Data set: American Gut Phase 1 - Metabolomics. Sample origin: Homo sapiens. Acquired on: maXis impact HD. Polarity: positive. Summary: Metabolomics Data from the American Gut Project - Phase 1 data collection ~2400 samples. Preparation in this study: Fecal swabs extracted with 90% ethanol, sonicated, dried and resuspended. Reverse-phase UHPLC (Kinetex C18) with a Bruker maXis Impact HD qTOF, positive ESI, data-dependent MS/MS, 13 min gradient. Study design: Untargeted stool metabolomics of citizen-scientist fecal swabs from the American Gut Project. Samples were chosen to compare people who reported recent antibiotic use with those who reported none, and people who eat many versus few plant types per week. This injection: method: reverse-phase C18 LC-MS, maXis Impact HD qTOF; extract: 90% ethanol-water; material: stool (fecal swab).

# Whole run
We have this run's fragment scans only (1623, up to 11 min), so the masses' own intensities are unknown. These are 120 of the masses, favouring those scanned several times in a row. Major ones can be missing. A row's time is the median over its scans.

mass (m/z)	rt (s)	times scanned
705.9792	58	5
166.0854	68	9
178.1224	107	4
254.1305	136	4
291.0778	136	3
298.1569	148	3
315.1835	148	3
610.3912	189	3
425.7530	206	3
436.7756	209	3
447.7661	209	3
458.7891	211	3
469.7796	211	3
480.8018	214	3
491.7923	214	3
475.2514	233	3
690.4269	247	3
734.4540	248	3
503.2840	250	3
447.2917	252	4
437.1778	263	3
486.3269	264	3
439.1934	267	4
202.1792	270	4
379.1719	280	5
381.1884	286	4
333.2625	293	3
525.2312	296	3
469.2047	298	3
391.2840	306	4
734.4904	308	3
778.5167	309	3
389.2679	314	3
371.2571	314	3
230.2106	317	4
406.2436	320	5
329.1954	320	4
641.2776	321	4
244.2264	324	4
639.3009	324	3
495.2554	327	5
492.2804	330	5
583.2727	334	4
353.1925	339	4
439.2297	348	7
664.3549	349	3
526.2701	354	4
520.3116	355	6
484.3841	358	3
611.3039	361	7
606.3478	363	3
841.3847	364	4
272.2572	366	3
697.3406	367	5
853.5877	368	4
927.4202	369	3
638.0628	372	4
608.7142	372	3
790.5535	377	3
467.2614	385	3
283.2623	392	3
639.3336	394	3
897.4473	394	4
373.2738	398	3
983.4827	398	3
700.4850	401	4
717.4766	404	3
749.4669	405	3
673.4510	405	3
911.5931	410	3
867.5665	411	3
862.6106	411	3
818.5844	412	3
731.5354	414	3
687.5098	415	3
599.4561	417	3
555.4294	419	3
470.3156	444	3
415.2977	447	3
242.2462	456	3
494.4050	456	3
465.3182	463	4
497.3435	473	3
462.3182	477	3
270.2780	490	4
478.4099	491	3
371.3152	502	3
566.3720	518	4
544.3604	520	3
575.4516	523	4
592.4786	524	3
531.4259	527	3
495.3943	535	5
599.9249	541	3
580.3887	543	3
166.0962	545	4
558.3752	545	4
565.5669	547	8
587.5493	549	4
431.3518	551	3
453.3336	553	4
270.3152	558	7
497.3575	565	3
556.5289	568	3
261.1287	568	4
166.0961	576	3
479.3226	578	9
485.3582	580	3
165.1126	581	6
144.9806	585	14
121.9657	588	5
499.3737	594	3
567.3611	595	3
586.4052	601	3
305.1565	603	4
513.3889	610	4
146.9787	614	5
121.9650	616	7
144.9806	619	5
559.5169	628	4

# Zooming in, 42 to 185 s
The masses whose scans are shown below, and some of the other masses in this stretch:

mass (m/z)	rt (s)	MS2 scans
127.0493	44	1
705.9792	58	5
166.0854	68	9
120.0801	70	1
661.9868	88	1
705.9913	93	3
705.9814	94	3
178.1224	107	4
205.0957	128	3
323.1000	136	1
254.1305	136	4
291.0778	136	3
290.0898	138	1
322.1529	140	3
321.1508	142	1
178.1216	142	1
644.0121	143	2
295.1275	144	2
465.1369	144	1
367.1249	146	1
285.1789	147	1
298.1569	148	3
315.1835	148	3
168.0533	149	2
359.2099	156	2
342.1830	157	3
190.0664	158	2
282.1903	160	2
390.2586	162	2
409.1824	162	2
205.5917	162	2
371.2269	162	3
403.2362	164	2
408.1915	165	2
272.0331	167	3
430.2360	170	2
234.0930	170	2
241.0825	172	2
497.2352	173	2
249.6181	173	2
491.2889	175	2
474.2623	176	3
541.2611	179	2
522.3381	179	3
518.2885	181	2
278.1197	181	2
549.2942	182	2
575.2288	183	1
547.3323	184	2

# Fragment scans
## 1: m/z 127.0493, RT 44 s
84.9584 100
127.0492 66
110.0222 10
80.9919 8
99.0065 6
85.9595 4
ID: Ion formula probably C5H7N2O2+. This scan alone may not settle the call. Some main peaks are unassigned, so the spectrum may be mixed.

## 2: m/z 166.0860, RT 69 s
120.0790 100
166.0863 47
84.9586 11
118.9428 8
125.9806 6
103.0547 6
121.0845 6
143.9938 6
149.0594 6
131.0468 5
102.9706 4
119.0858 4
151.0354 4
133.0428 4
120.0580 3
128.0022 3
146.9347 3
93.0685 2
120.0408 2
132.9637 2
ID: Composition C9H12NO2+; not identified further. This scan alone may not settle the call.

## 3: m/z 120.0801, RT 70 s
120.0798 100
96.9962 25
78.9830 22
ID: Ion formula probably C8H10N+. This scan alone may not settle the call.

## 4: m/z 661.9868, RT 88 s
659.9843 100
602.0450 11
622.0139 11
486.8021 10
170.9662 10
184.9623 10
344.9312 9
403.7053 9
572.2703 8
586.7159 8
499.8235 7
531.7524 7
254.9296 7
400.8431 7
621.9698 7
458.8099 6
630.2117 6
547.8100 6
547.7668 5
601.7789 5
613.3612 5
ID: Likely inorganic or metal-containing ion.

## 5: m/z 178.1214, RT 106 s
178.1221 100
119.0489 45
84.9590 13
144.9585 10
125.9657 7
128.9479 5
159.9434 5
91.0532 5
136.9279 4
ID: Composition C11H16NO+; not identified further. This scan alone may not settle the call.
Peaks:
m/z 91.0532 C7H7+ loss of C4H9NO
m/z 119.0489 C8H7O+ loss of C3H9N
m/z 178.1221 precursor

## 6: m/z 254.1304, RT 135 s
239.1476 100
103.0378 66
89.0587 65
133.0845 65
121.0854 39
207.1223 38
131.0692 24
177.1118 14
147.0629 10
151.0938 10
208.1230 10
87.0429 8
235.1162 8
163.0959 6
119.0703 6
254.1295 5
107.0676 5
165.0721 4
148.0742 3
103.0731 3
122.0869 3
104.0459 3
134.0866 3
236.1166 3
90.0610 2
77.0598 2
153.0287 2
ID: No confident formula. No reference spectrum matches.

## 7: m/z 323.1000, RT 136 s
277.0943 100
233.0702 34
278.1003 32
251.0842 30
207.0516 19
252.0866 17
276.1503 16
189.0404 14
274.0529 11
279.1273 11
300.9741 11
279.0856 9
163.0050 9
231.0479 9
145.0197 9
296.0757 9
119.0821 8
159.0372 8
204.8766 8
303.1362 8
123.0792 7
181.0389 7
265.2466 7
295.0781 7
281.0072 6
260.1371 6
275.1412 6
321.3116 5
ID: Ion formula probably C16H16N2NaO4+. This scan alone may not settle the call.
Possible structures for C16H16N2O4 [M+Na]+ (probability):
19% Phenmedipham, COC(=O)Nc1cccc(OC(=O)Nc2cccc(C)c2)c1
81% something else
Peaks:
m/z 159.0372 C3H8N2NaO4+
m/z 189.0404 C8H8NNaO3+•
m/z 207.0516 C11H8N2NaO+
m/z 233.0702 C15H9N2O+
m/z 252.0866 C13H13N2NaO2+•
m/z 277.0943 C15H14N2NaO2+ loss of CH2O2

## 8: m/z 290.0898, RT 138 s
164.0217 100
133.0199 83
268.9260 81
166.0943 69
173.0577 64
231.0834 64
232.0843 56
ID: Ion formula probably C15H13N3NaO2+. Another ion of the same compound would help confirm this.

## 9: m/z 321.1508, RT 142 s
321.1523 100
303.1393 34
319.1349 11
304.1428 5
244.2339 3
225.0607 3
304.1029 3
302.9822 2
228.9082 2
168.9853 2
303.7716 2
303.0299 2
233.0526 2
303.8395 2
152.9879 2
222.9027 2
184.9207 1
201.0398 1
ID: Neutral losses: H2O to 303.1393. No confident formula. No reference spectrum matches.

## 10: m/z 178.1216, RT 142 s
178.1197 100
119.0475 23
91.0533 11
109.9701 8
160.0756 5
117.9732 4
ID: Neutral losses: C3H9N to 119.0475. Small ions: 91.0533 C7H7+. Commonly read as 91.0533 (benzyl or tropylium), though other structures fit. No confident formula. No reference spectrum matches.

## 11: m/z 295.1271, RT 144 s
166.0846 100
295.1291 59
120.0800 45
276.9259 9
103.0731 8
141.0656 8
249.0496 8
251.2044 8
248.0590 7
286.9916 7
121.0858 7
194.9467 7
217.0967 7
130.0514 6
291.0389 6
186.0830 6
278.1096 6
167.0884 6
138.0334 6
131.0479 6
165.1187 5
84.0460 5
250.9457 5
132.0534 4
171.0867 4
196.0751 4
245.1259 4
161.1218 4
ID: Composition C14H19N2O5+; not identified further. This scan alone may not settle the call.

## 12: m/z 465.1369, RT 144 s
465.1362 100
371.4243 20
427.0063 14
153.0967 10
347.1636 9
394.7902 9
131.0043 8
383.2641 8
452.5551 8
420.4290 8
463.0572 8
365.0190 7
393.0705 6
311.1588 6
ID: Ion formula probably C20H26NaO11+. This scan alone may not settle the call.

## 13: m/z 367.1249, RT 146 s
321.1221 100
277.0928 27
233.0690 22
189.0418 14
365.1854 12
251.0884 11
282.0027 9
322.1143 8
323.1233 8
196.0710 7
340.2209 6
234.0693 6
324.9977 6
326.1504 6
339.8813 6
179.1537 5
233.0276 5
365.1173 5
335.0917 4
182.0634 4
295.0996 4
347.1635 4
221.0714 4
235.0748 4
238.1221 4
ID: Ranked ion formulas (unconfirmed): C18H18F3N2O3+, score 0.18. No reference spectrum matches.

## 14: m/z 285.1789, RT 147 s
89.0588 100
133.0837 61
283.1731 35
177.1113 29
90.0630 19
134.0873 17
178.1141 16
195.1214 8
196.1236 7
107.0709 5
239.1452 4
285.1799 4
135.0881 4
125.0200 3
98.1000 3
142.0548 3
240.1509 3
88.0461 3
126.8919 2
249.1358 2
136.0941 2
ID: Small ions: 107.0709 C4H11O3+, 89.0588 C4H9O2+. Commonly read as 89.0588 (polyethylene glycol unit), though other structures fit. No confident formula. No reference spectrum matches.

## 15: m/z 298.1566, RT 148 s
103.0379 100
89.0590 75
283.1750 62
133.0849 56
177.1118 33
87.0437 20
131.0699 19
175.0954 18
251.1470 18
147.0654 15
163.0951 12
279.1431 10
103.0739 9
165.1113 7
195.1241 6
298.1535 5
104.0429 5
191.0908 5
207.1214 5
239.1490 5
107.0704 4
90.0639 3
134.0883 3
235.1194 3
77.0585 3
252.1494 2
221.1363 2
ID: Small ions: 89.0590 C4H9O2+, 87.0437 C4H7O2+. Commonly read as 89.0590 (polyethylene glycol unit), though other structures fit. No confident formula. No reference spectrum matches.

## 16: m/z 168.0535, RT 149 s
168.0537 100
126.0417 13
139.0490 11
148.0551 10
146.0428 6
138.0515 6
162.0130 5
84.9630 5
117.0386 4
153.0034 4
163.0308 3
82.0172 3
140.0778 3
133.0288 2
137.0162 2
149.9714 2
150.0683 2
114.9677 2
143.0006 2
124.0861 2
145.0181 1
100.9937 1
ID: Neutral losses: C2H2O to 126.0417. No confident formula. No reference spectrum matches.

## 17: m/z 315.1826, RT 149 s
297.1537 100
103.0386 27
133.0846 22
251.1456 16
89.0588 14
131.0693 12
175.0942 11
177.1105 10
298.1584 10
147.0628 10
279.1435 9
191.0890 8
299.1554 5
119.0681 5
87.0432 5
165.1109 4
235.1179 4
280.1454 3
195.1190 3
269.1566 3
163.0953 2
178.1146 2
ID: Reads as magnesium adduct ion (MgC15H31O3S+).

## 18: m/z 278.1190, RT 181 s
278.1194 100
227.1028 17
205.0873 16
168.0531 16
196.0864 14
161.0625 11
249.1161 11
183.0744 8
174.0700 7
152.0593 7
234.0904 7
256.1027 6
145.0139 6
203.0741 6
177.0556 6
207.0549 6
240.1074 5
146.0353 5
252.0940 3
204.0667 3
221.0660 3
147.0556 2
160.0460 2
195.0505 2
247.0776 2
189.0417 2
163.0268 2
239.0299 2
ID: Neutral losses: CH5N to 247.0776. No confident formula. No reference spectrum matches.

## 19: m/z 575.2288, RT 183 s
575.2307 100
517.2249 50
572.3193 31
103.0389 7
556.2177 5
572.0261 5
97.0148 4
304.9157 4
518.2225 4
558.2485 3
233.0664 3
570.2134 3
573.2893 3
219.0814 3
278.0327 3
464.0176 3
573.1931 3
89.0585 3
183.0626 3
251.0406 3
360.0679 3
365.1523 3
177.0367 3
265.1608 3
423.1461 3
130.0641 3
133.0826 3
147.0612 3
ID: Small ions: 130.0641 C9H8N+, 103.0389 C4H7O3+. No confident formula. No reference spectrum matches.

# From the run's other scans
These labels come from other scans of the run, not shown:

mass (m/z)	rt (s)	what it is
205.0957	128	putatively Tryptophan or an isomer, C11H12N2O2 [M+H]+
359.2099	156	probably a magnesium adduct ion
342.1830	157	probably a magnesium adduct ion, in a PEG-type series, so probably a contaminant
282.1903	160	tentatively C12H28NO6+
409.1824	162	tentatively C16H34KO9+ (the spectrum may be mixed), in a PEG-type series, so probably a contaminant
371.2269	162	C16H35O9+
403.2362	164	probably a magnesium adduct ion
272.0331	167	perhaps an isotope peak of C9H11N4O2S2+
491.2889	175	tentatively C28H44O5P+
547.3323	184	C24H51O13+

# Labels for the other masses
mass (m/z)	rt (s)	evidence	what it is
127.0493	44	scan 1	tentatively C5H7N2O2+ (the spectrum may be mixed)
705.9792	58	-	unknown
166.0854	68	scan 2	probably C9H12NO2+
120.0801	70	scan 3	tentatively C8H10N+
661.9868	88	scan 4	probably an inorganic or metal-containing ion
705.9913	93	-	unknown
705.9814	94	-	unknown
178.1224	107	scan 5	probably C11H16NO+
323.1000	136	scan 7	tentatively C16H16N2NaO4+
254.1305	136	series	probably a PEG-type polymer or detergent, in a series with steps of C2H4O
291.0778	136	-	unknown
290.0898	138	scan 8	tentatively C15H13N3NaO2+
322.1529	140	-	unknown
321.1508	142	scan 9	unknown
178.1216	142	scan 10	unknown
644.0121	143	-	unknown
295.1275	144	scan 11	probably C14H19N2O5+
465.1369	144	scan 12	tentatively C20H26NaO11+
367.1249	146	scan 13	unknown
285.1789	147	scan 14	unknown
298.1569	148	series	probably a PEG-type polymer or detergent, in a series with steps of C2H4O
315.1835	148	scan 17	probably a magnesium adduct ion
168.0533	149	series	probably a PEG-type polymer or detergent, in a series with steps of C2H4O
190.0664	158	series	probably a PEG-type polymer or detergent, in a series with steps of C2H4O
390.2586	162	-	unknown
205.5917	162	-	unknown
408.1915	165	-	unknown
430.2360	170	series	probably a PEG-type polymer or detergent, in a series with steps of C2H4O
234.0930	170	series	probably a PEG-type polymer or detergent, in a series with steps of C2H4O
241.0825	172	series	probably a PEG-type polymer or detergent, in a series with steps of C2H4O
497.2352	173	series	probably a PEG-type polymer or detergent, in a series with steps of C2H4O
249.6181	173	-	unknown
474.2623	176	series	probably a PEG-type polymer or detergent, in a series with steps of C2H4O
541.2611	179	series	probably a PEG-type polymer or detergent, in a series with steps of C2H4O
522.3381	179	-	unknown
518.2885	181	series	probably a PEG-type polymer or detergent, in a series with steps of C2H4O
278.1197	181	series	probably a PEG-type polymer or detergent, in a series with steps of C2H4O
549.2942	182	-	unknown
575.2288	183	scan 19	unknown